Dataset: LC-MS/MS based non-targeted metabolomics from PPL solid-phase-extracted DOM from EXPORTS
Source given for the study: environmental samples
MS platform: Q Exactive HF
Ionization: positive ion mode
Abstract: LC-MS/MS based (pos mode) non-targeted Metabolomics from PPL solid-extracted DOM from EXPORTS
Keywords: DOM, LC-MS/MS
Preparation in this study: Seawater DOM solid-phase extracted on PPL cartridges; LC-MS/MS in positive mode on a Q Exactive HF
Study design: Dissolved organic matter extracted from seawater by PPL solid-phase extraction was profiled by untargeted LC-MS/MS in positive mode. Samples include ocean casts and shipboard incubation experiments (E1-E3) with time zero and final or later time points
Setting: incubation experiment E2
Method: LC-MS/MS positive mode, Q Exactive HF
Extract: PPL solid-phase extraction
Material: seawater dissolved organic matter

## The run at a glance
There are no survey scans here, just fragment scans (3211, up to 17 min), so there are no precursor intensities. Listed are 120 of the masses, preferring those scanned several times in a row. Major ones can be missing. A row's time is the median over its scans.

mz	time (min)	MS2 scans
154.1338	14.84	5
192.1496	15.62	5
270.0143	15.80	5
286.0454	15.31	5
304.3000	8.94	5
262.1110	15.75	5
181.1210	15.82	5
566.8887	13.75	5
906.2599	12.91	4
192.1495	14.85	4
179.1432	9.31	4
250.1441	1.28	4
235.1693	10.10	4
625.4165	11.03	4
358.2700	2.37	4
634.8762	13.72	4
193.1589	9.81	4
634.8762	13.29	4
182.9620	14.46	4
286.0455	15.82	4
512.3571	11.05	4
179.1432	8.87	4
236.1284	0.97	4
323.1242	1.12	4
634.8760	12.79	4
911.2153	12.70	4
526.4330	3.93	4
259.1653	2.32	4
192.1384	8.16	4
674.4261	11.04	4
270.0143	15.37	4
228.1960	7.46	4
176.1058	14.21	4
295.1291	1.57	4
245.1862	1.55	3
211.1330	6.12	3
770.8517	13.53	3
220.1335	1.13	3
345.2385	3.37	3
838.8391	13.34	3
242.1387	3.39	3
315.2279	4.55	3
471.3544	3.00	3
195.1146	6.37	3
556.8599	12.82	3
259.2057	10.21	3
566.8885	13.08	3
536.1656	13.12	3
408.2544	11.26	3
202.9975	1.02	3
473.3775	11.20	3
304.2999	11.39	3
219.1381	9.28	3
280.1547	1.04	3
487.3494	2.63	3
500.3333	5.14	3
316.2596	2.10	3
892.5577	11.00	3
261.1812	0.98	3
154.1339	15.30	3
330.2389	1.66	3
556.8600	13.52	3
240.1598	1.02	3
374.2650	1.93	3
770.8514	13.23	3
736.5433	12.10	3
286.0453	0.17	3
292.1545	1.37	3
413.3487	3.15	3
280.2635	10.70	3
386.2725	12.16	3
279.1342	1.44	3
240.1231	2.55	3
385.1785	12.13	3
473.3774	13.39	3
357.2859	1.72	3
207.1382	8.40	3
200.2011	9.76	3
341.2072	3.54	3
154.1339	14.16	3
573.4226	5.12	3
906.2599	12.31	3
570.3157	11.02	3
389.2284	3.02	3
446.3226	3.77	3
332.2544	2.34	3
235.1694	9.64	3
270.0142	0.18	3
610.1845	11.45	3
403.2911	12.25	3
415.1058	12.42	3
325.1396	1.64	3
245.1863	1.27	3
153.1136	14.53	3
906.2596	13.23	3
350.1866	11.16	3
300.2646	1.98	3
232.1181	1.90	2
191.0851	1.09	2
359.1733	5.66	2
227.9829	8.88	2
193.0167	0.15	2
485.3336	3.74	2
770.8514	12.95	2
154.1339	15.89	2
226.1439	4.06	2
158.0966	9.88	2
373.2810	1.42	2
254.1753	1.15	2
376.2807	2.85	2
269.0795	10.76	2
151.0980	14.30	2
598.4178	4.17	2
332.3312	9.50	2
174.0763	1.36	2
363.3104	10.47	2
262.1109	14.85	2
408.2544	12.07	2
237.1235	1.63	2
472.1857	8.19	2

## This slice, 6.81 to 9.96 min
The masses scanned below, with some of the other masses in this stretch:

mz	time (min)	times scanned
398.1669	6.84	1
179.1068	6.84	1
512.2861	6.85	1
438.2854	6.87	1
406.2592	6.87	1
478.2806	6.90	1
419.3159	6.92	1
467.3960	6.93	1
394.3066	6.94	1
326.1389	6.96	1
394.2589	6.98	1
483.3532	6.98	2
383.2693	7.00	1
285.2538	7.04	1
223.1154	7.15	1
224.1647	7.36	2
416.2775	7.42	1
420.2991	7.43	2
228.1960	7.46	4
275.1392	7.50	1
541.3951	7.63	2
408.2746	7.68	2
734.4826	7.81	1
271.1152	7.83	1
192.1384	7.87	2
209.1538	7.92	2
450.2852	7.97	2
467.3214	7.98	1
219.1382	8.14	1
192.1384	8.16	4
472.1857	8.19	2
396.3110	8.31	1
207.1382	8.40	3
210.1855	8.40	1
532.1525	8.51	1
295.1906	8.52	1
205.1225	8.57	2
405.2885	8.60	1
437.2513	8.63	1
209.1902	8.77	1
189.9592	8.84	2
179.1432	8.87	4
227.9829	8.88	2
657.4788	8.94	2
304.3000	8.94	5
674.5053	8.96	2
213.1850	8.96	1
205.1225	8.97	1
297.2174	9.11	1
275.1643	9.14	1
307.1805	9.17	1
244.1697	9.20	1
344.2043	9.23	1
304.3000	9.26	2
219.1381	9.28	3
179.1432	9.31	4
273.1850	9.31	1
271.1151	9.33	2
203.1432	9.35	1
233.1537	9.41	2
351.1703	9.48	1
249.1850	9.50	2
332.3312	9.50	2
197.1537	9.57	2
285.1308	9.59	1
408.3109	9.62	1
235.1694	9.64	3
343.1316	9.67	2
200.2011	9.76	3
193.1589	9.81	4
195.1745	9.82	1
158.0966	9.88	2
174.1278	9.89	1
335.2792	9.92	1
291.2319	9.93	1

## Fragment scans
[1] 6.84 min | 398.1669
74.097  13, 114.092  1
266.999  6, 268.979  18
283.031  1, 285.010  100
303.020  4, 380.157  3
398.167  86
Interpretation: Likely siloxane background ion. Confidence 0.95.

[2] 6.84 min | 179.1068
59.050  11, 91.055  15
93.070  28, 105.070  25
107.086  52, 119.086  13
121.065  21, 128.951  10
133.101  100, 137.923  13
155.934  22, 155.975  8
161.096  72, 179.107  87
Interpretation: Ion C11H15O2+, likely [M+H]+ of C11H14O2; structure open. Confidence 0.77.
Assigned peaks:
m/z 59.050 C3H7O+
m/z 91.055 C7H7+ loss of C4H8O2
m/z 93.070 C7H9+ loss of C4H6O2
m/z 105.070 C8H9+ loss of C3H6O2
m/z 107.086 C8H11+ loss of C3H4O2
m/z 119.086 C9H11+ loss of C2H4O2
m/z 121.065 C8H9O+ loss of C3H6O
m/z 133.101 C10H13+ loss of CH2O2
m/z 161.096 C11H13O+ loss of H2O
m/z 179.107 C11H15O2+ precursor

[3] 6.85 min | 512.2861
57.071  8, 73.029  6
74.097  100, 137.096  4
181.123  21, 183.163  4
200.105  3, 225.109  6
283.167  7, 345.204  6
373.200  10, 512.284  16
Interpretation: Best ion formula, uncertain: C26H42NO9+. This ion alone may not settle the call. Confidence 0.76.
Assigned peaks:
m/z 57.071 C4H9+
m/z 73.029 C3H5O2+
m/z 74.097 C4H12N+
m/z 181.123 C11H17O2+
m/z 512.284 C26H42NO9+ precursor

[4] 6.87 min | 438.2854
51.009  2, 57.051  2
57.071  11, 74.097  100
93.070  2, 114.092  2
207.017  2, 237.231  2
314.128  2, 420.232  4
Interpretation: Best ion formula, uncertain: C24H40NO6+. Confidence 0.50.
Assigned peaks:
m/z 57.071 C4H9+
m/z 74.097 C4H12N+

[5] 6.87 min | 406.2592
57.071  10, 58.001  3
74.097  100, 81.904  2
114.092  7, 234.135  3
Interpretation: Best ion formula, uncertain: C23H36NO5+. Confidence 0.57.
Assigned peaks:
m/z 57.071 C4H9+
m/z 74.097 C4H12N+
m/z 114.092 C6H12NO+

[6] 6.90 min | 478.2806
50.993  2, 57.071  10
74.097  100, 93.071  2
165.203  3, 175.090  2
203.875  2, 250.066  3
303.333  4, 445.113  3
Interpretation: Best ion formula, uncertain: C26H40NO7+. This scan alone may not settle the call. Confidence 0.82.
Assigned peaks:
m/z 57.071 C4H9+
m/z 74.097 C4H12N+

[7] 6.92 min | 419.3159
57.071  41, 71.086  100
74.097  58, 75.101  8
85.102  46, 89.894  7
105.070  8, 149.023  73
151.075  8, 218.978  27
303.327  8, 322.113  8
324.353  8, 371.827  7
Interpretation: Ion C26H43O4+, likely [M+H]+ of C26H42O4; structure open. This scan alone may not settle the call. Confidence 0.93.
Assigned peaks:
m/z 57.071 C4H9+
m/z 71.086 C5H11+
m/z 85.102 C6H13+
m/z 105.070 C8H9+
m/z 149.023 C8H5O3+

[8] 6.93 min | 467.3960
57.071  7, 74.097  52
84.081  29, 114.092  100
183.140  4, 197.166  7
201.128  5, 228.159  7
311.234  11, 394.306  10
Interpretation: Tentative formulas, best first: C26H51N4O3+ 0.72. Top candidate: [M+H]+ of C26H50N4O3. If C26H51N4O3+: assigned product ions: 311.234 C17H31N2O3+, 201.128 C14H17O+, 197.166 C11H21N2O+, 183.140 C11H19O2+, 114.092 C6H12NO+, 84.081 C5H10N+, 74.097 C4H12N+, 57.071 C4H9+.

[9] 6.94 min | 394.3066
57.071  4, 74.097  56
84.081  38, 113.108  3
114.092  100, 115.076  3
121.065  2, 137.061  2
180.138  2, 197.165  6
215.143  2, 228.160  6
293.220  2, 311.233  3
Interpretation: Level 4: C22H39N3O3 | [M+H]+.
Assigned peaks:
m/z 74.097 C4H12N+
m/z 84.081 C5H10N+
m/z 114.092 C6H12NO+
m/z 197.165 C11H21N2O+
m/z 228.160 C12H22NO3+

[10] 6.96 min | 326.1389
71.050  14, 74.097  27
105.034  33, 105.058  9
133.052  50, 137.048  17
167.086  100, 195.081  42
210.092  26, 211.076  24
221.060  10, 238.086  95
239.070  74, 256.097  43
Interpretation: Ion C19H20NO4+, likely [M+H]+ of C19H19NO4; structure open. Confidence 0.85.
Assigned peaks:
m/z 71.050 C4H7O+
m/z 74.097 C4H12N+
m/z 105.034 C7H5O+
m/z 133.052 C8H7NO+•
m/z 137.048 C7H7NO2+•
m/z 167.086 C13H11+
m/z 195.081 C14H11O+
m/z 210.092 C14H12NO+
m/z 211.076 C14H11O2+
m/z 221.060 C15H9O2+
m/z 238.086 C15H12NO2+ loss of C4H8O2

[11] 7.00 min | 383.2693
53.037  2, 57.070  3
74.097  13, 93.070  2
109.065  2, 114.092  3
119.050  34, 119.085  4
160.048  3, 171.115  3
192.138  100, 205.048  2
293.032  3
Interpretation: Ion formula C24H35N2O2+; adduct and structure open. Confidence 0.97.
Assigned peaks:
m/z 74.097 C4H12N+
m/z 119.050 C8H7O+
m/z 192.138 C12H18NO+

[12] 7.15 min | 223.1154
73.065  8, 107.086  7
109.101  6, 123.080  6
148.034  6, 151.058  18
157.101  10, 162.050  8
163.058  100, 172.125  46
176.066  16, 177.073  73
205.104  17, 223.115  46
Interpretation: Ion formula C13H19OS+; adduct and structure open. Confidence 1.00. Class: Thiophenols.
Assigned peaks:
m/z 73.065 C4H9O+
m/z 107.086 C8H11+
m/z 109.101 C8H13+
m/z 123.080 C8H11O+
m/z 151.058 C9H11S+ loss of C4H8O
m/z 157.101 C12H13+
m/z 163.058 C10H11S+ loss of C3H8O
m/z 172.125 C13H16+•
m/z 176.066 C11H12S+•
m/z 177.073 C11H13S+ loss of C2H6O
m/z 205.104 C13H17S+ loss of H2O
m/z 223.115 C13H19OS+ precursor

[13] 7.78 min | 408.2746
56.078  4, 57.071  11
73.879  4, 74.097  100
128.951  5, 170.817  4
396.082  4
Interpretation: Ion formula C23H38NO5+; adduct and structure open. Confidence 0.95.
Assigned peaks:
m/z 57.071 C4H9+
m/z 74.097 C4H12N+
Possible structures for C23H34O5 [M+NH4]+ (probability):
0.26 Mevastatin, CCC(C)C(=O)OC1CCC=C2C=CC(C)C(CCC3CC(O)CC(=O)O3)C21
0.74 something else

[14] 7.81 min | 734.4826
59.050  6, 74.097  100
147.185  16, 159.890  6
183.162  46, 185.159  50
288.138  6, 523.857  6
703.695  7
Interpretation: Small ions: 74.097 C4H12N+, 59.050 C3H7O+.

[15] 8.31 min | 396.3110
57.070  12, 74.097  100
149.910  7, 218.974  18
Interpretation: Ion formula C23H42NO4+; adduct and structure open. Confidence 0.96.
Assigned peaks:
m/z 57.070 C4H9+
m/z 74.097 C4H12N+
Possible structures for C23H38O4 [M+NH4]+ (probability):
0.08 CCCCCCCCCCCCCCCCC1=C(O)C(=O)C=C(OC)C1=O
0.05 2-(Heptadecyl)-3,6-dihydroxy-1,4-benzoquinone, CCCCCCCCCCCCCCCCCC1=C(O)C(=O)C=C(O)C1=O
0.03 hexadecyl 3,4-dihydroxybenzoate, CCCCCCCCCCCCCCCCOC(=O)c1ccc(O)c(O)c1
0.84 something else

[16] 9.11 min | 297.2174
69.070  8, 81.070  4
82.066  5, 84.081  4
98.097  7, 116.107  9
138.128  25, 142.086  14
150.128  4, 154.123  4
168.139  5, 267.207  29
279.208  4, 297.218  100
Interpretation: Ion formula C16H29N2O3+; adduct and structure open. Confidence 0.95.
Assigned peaks:
m/z 69.070 C5H9+
m/z 81.070 C6H9+
m/z 82.066 C5H8N+
m/z 84.081 C5H10N+
m/z 98.097 C6H12N+
m/z 116.107 C6H14NO+
m/z 138.128 C9H16N+
m/z 142.086 C7H12NO2+
m/z 150.128 C10H16N+
m/z 154.123 C9H16NO+
m/z 168.139 C10H18NO+
m/z 267.207 C15H27N2O2+ loss of CH2O
m/z 279.208 C16H27N2O2+ loss of H2O
m/z 297.218 C16H29N2O3+ precursor

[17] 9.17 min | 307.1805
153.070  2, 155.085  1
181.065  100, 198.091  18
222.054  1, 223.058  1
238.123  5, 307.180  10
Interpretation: Ion formula C20H23N2O+; adduct and structure open. Confidence 0.98.
Assigned peaks:
m/z 181.065 C13H9O+
m/z 198.091 C13H12NO+
m/z 238.123 C16H16NO+ loss of C4H7N
m/z 307.180 C20H23N2O+ precursor

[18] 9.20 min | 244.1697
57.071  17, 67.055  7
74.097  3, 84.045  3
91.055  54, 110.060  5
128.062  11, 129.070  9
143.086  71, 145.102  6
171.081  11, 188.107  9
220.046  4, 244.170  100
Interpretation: Ion formula C16H22NO+; adduct and structure open. Confidence 1.00.
Assigned peaks:
m/z 57.071 C4H9+
m/z 67.055 C5H7+
m/z 74.097 C4H12N+
m/z 84.045 C4H6NO+
m/z 91.055 C7H7+
m/z 110.060 C6H8NO+
m/z 128.062 C10H8+•
m/z 129.070 C10H9+
m/z 143.086 C11H11+
m/z 145.102 C11H13+ loss of C5H9NO
m/z 171.081 C12H11O+ loss of C4H11N
m/z 244.170 C16H22NO+ precursor

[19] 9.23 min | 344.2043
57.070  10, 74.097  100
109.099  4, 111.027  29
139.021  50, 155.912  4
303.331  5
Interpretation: Formula only (level 4): C21H29NOS, [M+H]+.
Assigned peaks:
m/z 57.070 C4H9+
m/z 74.097 C4H12N+
m/z 111.027 C6H7S+
m/z 139.021 C7H7OS+

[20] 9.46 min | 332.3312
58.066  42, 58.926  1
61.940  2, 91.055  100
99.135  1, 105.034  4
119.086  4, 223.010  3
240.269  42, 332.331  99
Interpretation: Ion formula C23H42N+; adduct and structure open. Confidence 1.00. Class: Benzene and substituted derivatives.
Assigned peaks:
m/z 58.066 C3H8N+
m/z 91.055 C7H7+
m/z 119.086 C9H11+
m/z 240.269 C16H34N+ loss of C7H8
m/z 332.331 C23H42N+ precursor

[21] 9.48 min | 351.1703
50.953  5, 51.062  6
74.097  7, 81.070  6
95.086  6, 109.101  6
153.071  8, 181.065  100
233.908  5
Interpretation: Ion formula C21H23N2O3+; adduct and structure open. Confidence 0.99.
Assigned peaks:
m/z 74.097 C4H12N+
m/z 81.070 C6H9+
m/z 95.086 C7H11+
m/z 109.101 C8H13+
m/z 153.071 C12H9+
m/z 181.065 C13H9O+

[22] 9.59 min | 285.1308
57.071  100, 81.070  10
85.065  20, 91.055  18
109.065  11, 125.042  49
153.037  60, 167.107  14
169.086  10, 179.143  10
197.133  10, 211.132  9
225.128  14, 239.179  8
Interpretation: Tentative formulas, best first: C18H21OS+ 0.23. Small ions: 109.065 C7H9O+, 91.055 C7H7+, 85.065 C5H9O+, 81.070 C6H9+, 57.071 C4H9+. Often a marker: 91.055 (benzyl or tropylium); isomers are possible.

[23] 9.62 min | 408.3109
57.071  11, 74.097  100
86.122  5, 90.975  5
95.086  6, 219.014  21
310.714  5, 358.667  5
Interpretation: Ion formula C24H42NO4+; adduct and structure open. Confidence 0.95.
Assigned peaks:
m/z 57.071 C4H9+
m/z 74.097 C4H12N+
m/z 95.086 C7H11+

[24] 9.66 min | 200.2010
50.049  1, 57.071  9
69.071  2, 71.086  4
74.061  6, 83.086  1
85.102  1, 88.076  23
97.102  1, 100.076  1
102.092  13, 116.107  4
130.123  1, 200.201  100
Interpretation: Ion formula C12H26NO+; adduct and structure open. Confidence 1.00. Class: Fatty Acyls.
Assigned peaks:
m/z 57.071 C4H9+
m/z 69.071 C5H9+
m/z 71.086 C5H11+
m/z 74.061 C3H8NO+
m/z 83.086 C6H11+
m/z 85.102 C6H13+
m/z 88.076 C4H10NO+
m/z 97.102 C7H13+
m/z 100.076 C5H10NO+
m/z 102.092 C5H12NO+ loss of C7H14
m/z 116.107 C6H14NO+ loss of C6H12
m/z 130.123 C7H16NO+ loss of C5H10
m/z 200.201 C12H26NO+ precursor

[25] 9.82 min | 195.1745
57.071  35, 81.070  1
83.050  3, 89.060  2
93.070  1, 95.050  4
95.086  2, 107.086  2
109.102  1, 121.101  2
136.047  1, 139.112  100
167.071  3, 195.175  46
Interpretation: Ion formula C13H23O+; adduct and structure open. Confidence 1.00.
Assigned peaks:
m/z 57.071 C4H9+
m/z 139.112 C9H15O+ loss of C4H8
m/z 195.175 C13H23O+ precursor

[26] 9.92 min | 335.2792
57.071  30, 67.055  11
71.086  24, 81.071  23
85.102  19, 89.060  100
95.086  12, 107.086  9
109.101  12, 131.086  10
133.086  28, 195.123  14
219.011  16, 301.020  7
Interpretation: Ion C18H39O5+, likely [M+H]+ of C18H38O5; structure open. Confidence 0.95. Class: Organooxygen compounds.
Assigned peaks:
m/z 57.071 C4H9+
m/z 67.055 C5H7+
m/z 71.086 C5H11+
m/z 81.071 C6H9+
m/z 85.102 C6H13+
m/z 95.086 C7H11+
m/z 107.086 C8H11+
m/z 109.101 C8H13+
m/z 131.086 C10H11+
m/z 195.123 C8H19O5+
Possible structures for C18H38O5 [M+H]+ (probability):
0.41 2-[2-[2-(2-decoxyethoxy)ethoxy]ethoxy]ethanol, CCCCCCCCCCOCCOCCOCCOCCO
0.59 something else

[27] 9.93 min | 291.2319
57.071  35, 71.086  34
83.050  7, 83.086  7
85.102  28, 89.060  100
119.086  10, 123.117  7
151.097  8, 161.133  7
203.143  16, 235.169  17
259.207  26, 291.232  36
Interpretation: Ion formula C19H31O2+; adduct and structure open. Confidence 0.99.
Assigned peaks:
m/z 57.071 C4H9+
m/z 71.086 C5H11+
m/z 83.050 C5H7O+
m/z 83.086 C6H11+
m/z 85.102 C6H13+
m/z 119.086 C9H11+
m/z 123.117 C9H15+
m/z 161.133 C12H17+
m/z 203.143 C14H19O+ loss of C5H12O
m/z 259.207 C18H27O+ loss of CH4O
m/z 291.232 C19H31O2+ precursor

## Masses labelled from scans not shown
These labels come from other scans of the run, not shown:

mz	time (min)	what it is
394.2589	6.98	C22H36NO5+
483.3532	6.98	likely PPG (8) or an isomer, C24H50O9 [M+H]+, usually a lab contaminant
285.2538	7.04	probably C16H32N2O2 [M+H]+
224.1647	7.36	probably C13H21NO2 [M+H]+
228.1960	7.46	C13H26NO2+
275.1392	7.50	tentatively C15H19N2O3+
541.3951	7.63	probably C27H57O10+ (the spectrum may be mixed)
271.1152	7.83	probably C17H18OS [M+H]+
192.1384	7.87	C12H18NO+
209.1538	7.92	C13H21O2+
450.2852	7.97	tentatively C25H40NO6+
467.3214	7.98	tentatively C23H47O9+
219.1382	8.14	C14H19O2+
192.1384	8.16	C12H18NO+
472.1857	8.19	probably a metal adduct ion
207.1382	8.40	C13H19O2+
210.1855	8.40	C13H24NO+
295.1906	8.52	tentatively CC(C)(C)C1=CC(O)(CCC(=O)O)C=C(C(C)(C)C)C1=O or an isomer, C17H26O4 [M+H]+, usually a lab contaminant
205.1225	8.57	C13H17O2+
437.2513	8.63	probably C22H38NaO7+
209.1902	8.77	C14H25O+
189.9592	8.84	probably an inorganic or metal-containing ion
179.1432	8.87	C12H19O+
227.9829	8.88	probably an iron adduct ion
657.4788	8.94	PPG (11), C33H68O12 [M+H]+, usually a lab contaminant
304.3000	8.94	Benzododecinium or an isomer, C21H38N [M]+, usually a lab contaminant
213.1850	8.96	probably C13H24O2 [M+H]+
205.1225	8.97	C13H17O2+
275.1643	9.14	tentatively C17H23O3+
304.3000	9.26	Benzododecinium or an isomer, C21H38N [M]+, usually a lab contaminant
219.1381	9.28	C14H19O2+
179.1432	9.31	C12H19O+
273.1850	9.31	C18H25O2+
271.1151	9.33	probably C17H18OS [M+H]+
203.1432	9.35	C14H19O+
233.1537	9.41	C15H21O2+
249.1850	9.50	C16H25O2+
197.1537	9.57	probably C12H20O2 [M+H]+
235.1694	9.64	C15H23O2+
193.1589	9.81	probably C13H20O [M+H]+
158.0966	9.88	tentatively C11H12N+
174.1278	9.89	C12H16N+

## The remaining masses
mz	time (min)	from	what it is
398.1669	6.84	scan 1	probably a siloxane background ion
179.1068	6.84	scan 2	probably C11H14O2 [M+H]+
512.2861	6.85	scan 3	tentatively C26H42NO9+
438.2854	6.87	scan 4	tentatively C24H40NO6+
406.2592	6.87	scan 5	tentatively C23H36NO5+
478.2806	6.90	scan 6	tentatively C26H40NO7+
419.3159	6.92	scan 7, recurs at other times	probably C26H42O4 [M+H]+ (perhaps background, or a peak's tail)
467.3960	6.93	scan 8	not assigned
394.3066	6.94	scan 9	probably C22H39N3O3 [M+H]+
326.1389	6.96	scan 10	probably C19H19NO4 [M+H]+
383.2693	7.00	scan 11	C24H35N2O2+
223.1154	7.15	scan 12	C13H19OS+
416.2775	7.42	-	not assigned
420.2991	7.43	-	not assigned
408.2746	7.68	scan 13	C23H38NO5+
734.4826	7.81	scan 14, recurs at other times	not assigned (perhaps background, or a peak's tail)
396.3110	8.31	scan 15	C23H42NO4+
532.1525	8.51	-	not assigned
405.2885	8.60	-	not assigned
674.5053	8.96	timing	probably [M+NH4]+ of the molecule that gives 657.4788 (PPG (11)), usually a lab contaminant
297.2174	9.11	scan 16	C16H29N2O3+
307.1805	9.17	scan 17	C20H23N2O+
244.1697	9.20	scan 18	C16H22NO+
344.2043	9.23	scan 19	probably C21H29NOS [M+H]+
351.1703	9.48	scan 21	C21H23N2O3+
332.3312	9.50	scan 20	C23H42N+
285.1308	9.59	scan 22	not assigned
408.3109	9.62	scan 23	C24H42NO4+
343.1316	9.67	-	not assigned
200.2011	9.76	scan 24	C12H26NO+
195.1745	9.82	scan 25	C13H23O+
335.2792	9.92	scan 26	probably C18H38O5 [M+H]+
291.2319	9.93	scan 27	C19H31O2+

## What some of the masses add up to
- At 8.94 min, 2 masses probably come from one molecule, PPG (11) (C33H68O12), usually a lab contaminant: 657.4788 [M+H]+ and 674.5053 [M+NH4]+.